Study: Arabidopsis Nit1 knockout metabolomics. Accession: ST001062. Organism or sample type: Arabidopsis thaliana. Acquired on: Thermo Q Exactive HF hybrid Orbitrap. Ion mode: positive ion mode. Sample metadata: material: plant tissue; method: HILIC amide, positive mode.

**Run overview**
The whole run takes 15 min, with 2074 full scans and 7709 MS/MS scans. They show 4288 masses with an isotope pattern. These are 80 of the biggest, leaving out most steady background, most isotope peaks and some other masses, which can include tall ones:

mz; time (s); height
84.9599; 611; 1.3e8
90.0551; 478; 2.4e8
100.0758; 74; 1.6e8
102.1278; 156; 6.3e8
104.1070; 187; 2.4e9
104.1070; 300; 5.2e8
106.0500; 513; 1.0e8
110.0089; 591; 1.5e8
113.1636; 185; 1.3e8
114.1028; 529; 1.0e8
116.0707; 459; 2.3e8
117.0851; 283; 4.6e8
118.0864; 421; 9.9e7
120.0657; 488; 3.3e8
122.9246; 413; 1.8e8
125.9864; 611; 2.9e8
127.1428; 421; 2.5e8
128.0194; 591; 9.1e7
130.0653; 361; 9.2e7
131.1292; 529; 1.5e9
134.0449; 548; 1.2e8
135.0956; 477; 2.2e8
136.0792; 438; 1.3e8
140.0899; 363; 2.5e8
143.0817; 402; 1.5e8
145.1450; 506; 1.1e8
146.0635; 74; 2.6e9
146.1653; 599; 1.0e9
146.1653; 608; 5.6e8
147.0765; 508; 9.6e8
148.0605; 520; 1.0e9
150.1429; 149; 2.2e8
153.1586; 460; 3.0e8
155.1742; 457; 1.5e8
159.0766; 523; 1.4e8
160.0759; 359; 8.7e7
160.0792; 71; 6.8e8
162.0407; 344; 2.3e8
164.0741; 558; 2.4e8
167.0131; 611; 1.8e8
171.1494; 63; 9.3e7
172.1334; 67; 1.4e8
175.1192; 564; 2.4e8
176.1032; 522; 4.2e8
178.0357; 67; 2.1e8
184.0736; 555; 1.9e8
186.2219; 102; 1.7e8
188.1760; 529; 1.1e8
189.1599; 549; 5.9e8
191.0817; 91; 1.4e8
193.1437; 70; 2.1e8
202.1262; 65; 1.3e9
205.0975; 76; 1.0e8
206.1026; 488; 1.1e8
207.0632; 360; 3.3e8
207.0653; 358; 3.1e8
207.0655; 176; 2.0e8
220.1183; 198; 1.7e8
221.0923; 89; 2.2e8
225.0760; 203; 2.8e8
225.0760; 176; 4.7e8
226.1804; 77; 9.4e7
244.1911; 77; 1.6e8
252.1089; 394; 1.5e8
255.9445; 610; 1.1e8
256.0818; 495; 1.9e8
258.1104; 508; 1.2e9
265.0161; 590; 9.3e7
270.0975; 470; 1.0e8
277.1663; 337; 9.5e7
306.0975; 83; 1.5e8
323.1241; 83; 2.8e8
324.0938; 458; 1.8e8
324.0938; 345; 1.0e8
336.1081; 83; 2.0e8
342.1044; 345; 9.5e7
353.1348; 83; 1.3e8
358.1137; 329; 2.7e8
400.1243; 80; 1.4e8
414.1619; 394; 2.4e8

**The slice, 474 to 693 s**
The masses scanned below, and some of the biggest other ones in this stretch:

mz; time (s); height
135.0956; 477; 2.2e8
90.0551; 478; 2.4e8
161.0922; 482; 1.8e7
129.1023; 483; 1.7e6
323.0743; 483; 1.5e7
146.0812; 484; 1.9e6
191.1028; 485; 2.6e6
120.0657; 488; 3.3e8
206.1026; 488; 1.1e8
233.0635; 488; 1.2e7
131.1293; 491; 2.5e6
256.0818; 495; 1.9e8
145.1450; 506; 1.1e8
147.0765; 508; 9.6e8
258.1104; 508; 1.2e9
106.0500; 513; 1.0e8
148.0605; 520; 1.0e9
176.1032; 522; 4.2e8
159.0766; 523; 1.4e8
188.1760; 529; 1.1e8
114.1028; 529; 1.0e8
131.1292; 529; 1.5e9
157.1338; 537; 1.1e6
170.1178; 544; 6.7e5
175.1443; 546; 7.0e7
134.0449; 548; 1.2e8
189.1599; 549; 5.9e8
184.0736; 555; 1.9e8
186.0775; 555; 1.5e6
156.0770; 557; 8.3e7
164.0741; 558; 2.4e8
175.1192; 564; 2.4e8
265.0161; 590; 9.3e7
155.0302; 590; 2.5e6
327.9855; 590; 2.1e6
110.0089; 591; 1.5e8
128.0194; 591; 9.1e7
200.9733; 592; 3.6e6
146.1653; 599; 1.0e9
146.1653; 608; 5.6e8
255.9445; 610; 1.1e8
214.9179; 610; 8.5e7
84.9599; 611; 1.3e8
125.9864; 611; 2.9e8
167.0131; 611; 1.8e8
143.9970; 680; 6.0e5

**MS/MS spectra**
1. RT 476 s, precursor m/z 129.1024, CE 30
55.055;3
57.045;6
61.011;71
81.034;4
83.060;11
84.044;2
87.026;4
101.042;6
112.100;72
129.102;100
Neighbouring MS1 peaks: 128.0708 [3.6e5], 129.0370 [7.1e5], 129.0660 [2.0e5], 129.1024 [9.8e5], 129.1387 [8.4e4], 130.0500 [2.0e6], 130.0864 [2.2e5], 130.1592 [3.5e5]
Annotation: Ion C6H13N2O+, likely [M+H]+ of C6H12N2O; structure open. Estimated probability 0.89. The spectrum may be mixed.
Assigned peaks: 55.055: C4H7+ (C2H6N2O lost) | 57.045: C2H5N2+ (C4H8O lost) | 83.060: C4H7N2+ (C2H6O lost) | 129.102: C6H13N2O+ (precursor)
Structure candidates for C6H12N2O [M+H]+, most likely first: N-(3,4,5,6-tetrahydro-2H-azepin-7-yl)hydroxylamine, ONC1=NCCCCC1 0.19 | 1-oxido-4-aza-1-azoniabicyclo[2.2.2]octane, [O-][N+]12CCN(CC1)CC2 0.07 | other 0.74

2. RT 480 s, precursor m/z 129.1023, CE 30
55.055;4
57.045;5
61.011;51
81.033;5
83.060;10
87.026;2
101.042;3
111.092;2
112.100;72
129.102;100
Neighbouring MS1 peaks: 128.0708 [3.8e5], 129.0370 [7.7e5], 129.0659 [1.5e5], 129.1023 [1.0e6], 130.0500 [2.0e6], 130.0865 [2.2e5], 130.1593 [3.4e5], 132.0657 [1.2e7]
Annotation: Ion C6H13N2O+, likely [M+H]+ of C6H12N2O; structure open. Estimated probability 0.89.
Assigned peaks: 55.055: C4H7+ (C2H6N2O lost) | 57.045: C2H5N2+ (C4H8O lost) | 83.060: C4H7N2+ (C2H6O lost) | 129.102: C6H13N2O+ (precursor)
Structure candidates for C6H12N2O [M+H]+, most likely first: N-(3,4,5,6-tetrahydro-2H-azepin-7-yl)hydroxylamine, ONC1=NCCCCC1 0.19 | 1-oxido-4-aza-1-azoniabicyclo[2.2.2]octane, [O-][N+]12CCN(CC1)CC2 0.07 | other 0.74

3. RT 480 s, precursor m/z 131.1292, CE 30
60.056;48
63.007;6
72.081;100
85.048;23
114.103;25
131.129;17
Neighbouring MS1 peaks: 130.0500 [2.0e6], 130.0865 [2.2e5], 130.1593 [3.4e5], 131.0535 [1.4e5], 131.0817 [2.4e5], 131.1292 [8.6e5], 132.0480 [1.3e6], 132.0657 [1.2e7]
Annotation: Likely Agmatine, N=C(N)NCCCCN or a close isomer (C5H14N4, [M+H]+). Estimated probability 0.86. Class: Organonitrogen compounds.
Assigned peaks: 72.081: C4H10N+ (CH5N3 lost) | 114.103: C5H12N3+ (NH3 lost) | 131.129: C5H15N4+ (precursor)
Structure candidates for C5H14N4 [M+H]+, most likely first: Agmatine, N=C(N)NCCCCN 0.47 | other 0.53

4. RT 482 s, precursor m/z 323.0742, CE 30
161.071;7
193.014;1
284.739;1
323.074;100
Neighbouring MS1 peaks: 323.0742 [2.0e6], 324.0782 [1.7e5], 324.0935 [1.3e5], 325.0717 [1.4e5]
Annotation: Ion formula C10H20KO9+; adduct and structure open. This ion alone may not settle the call.

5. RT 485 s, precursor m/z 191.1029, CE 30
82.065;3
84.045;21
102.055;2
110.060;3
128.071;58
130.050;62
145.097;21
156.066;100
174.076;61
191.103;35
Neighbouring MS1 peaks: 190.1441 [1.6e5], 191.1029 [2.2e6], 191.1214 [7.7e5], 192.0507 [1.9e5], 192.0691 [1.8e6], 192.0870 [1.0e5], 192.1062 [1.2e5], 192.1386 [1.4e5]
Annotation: Tentatively 5-amino-2-(2-hydroxyethylamino)-5-oxopentanoic acid, NC(=O)CCC(NCCO)C(=O)O (C7H14N2O4, [M+H]+). Estimated probability 0.56. Class: Carboxylic acids and derivatives.
Assigned peaks: 84.045: C4H6NO+ | 128.071: C6H10NO2+ (CH5NO2 lost) | 130.050: C5H8NO3+ (C2H7NO lost) | 145.097: C6H13N2O2+ (CH2O2 lost) | 156.066: C7H10NO3+ (H2O + NH3 lost) | 174.076: C7H12NO4+ (NH3 lost) | 191.103: C7H15N2O4+ (precursor)
Structure candidates for C7H14N2O4 [M+H]+, most likely first: 5-amino-2-(2-hydroxyethylamino)-5-oxopentanoic acid, NC(=O)CCC(NCCO)C(=O)O 0.56 | other 0.44

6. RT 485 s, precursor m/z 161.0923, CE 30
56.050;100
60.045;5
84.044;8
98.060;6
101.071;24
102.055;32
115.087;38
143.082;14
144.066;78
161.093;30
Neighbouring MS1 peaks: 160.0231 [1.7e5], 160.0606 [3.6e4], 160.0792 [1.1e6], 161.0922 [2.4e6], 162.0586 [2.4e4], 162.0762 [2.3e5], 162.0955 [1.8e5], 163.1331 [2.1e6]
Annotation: Tentatively 4-Acetamido-2-aminobutanoic acid, CC(=O)NCCC(N)C(=O)O (C6H12N2O3, [M+H]+). Estimated probability 0.64. Class: Carboxylic acids and derivatives.
Assigned peaks: 56.050: C3H6N+ | 60.045: C2H6NO+ | 84.044: C4H6NO+ (C2H7NO2 lost) | 98.060: C5H8NO+ (CH5NO2 lost) | 101.071: C4H9N2O+ (C2H4O2 lost) | 102.055: C4H8NO2+ (C2H5NO lost) | 115.087: C5H11N2O+ (CH2O2 lost) | 143.082: C6H11N2O2+ (H2O lost) | 144.066: C6H10NO3+ (NH3 lost) | 161.093: C6H13N2O3+ (precursor)
Structure candidates for C6H12N2O3 [M+H]+, most likely first: 4-Acetamido-2-aminobutanoic acid, CC(=O)NCCC(N)C(=O)O 0.64 | 2-acetamido-4-aminobutanoic acid, CC(=O)NC(CCN)C(=O)O 0.08 | other 0.28

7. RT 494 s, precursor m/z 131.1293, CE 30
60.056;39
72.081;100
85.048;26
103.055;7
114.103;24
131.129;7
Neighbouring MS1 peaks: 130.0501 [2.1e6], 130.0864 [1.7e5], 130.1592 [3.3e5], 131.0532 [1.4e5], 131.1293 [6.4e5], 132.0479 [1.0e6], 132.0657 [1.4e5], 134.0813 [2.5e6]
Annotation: Likely Agmatine, N=C(N)NCCCCN or a close isomer (C5H14N4, [M+H]+). Estimated probability 0.85. Class: Organonitrogen compounds.
Assigned peaks: 72.081: C4H10N+ (CH5N3 lost) | 114.103: C5H12N3+ (NH3 lost) | 131.129: C5H15N4+ (precursor)
Structure candidates for C5H14N4 [M+H]+, most likely first: Agmatine, N=C(N)NCCCCN 0.47 | other 0.53

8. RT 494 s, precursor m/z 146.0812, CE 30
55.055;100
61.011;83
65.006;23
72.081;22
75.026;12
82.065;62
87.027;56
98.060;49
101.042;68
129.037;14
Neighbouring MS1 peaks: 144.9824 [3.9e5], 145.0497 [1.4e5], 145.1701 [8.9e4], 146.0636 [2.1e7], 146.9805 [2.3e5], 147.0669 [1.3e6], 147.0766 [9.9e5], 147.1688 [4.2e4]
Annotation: Tentatively N-Isobutyrylglycine, CC(C)C(=O)NCC(=O)O or a related isomer (C6H11NO3, [M+H]+). The spectrum may be mixed.

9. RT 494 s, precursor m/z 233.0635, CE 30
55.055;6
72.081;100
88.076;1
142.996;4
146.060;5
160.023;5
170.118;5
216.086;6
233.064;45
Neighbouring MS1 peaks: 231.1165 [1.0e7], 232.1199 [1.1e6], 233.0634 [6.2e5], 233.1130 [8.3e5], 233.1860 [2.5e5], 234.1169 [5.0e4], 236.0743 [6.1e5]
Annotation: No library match. No formula scored well. By mass alone: 55.055 C4H7+. The spectrum may be mixed.

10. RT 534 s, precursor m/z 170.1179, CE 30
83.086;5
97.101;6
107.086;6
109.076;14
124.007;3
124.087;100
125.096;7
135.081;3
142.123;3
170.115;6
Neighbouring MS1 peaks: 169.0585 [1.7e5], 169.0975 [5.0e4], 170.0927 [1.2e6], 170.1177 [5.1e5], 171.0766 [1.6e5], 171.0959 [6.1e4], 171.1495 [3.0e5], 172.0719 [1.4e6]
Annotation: Tentative composition C9H16NO2+. The spectrum may be mixed.

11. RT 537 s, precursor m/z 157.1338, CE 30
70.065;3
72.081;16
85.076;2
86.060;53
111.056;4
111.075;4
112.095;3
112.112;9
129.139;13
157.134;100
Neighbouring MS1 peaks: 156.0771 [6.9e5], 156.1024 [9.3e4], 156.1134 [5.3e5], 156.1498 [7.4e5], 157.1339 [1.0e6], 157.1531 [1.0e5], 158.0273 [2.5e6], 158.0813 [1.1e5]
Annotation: Ion C8H17N2O+, likely [M+H]+ of C8H16N2O; structure open. Estimated probability 0.84.
Assigned peaks: 70.065: C4H8N+ (C4H9NO lost) | 72.081: C4H10N+ (C4H7NO lost) | 85.076: C4H9N2+ (C4H8O lost) | 86.060: C4H8NO+ (C4H9N lost) | 112.112: C7H14N+ (CH3NO lost) | 129.139: C7H17N2+ (CO lost) | 157.134: C8H17N2O+ (precursor)

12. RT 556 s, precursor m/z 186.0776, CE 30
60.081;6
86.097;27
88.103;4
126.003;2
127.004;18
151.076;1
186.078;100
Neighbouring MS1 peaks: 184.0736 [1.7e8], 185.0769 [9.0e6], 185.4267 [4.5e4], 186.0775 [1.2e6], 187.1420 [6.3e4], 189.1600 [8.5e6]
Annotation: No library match. No formula scored well. Mass differences fit C3H9N to 127.004. By mass alone: 60.081 C3H10N+.

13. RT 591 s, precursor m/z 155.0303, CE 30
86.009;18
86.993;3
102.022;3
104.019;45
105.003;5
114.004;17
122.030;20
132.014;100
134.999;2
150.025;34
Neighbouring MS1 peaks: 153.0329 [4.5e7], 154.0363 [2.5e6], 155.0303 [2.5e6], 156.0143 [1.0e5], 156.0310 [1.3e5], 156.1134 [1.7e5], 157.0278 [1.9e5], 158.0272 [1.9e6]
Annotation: Reads as magnesium adduct ion (MgC4H7N2O3+). Estimated probability 0.73.

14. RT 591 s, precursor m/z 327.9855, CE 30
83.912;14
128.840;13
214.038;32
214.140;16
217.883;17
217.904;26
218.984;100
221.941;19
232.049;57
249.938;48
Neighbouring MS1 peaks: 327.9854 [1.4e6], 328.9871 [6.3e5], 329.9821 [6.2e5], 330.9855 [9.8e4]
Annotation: Reads as inorganic or metal-containing ion. Estimated probability 0.80.

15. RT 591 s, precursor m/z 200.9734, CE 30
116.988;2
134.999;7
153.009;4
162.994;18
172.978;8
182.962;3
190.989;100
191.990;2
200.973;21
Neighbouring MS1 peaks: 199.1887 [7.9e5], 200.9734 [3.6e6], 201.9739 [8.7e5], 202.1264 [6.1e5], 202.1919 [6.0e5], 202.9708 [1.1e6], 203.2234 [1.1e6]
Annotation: Reads as calcium adduct ion (CaC8H3NO3+). Estimated probability 0.93.

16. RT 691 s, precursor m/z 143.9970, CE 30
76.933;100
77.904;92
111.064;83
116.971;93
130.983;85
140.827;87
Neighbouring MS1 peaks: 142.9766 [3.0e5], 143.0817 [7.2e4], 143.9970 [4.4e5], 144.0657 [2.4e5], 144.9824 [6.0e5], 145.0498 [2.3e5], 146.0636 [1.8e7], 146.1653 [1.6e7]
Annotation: Reads as inorganic or metal-containing ion. Estimated probability 0.65.

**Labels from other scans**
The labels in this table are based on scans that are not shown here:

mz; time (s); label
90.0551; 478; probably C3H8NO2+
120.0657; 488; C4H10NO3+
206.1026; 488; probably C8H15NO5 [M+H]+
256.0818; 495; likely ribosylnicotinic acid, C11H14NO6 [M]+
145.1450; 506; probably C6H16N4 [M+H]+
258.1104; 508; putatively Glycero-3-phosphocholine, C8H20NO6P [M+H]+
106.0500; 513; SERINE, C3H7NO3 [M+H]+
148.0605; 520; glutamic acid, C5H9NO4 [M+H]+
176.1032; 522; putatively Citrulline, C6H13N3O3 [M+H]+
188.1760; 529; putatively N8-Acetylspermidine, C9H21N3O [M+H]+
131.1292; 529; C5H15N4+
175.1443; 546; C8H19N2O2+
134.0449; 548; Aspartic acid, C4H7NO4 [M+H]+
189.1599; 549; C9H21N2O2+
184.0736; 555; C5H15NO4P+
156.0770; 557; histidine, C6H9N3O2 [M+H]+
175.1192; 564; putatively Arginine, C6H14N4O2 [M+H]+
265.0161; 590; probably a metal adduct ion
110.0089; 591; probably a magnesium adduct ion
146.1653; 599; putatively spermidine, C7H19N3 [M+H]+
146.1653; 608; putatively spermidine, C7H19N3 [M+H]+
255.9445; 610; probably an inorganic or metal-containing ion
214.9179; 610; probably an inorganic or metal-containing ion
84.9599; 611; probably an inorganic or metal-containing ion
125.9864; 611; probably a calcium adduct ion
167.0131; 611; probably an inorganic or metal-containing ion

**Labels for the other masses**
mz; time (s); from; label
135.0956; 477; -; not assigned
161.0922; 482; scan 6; tentatively 4-Acetamido-2-aminobutanoic acid, C6H12N2O3 [M+H]+
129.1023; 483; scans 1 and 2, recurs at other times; probably C6H12N2O [M+H]+ (the spectrum may be mixed) (perhaps background, or a peak's tail)
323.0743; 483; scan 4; probably C10H20KO9+
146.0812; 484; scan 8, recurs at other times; tentatively N-Isobutyrylglycine or an isomer, C6H11NO3 [M+H]+ (the spectrum may be mixed) (perhaps background, or a peak's tail)
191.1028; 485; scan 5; tentatively 5-amino-2-(2-hydroxyethylamino)-5-oxopentanoic acid, C7H14N2O4 [M+H]+
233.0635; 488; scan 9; not assigned
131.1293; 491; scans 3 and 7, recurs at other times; likely Agmatine or an isomer, C5H14N4 [M+H]+ (perhaps background, or a peak's tail)
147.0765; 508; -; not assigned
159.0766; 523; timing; probably [M+H-NH3]+ of the molecule that gives 176.1032 (putatively Citrulline)
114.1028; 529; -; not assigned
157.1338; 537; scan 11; probably C8H16N2O [M+H]+
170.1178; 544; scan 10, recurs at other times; tentatively C9H16NO2+ (the spectrum may be mixed) (perhaps background, or a peak's tail)
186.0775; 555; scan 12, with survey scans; probably an isotope peak of 184.0736
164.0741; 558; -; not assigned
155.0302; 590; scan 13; probably a magnesium adduct ion
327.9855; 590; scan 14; probably an inorganic or metal-containing ion
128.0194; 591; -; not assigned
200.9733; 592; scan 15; probably a calcium adduct ion
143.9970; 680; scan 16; probably an inorganic or metal-containing ion

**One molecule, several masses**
- At 522 s, 2 masses probably come from one molecule, putatively Citrulline (C6H13N3O3): 176.1032 [M+H]+ and 159.0766 [M+H-NH3]+.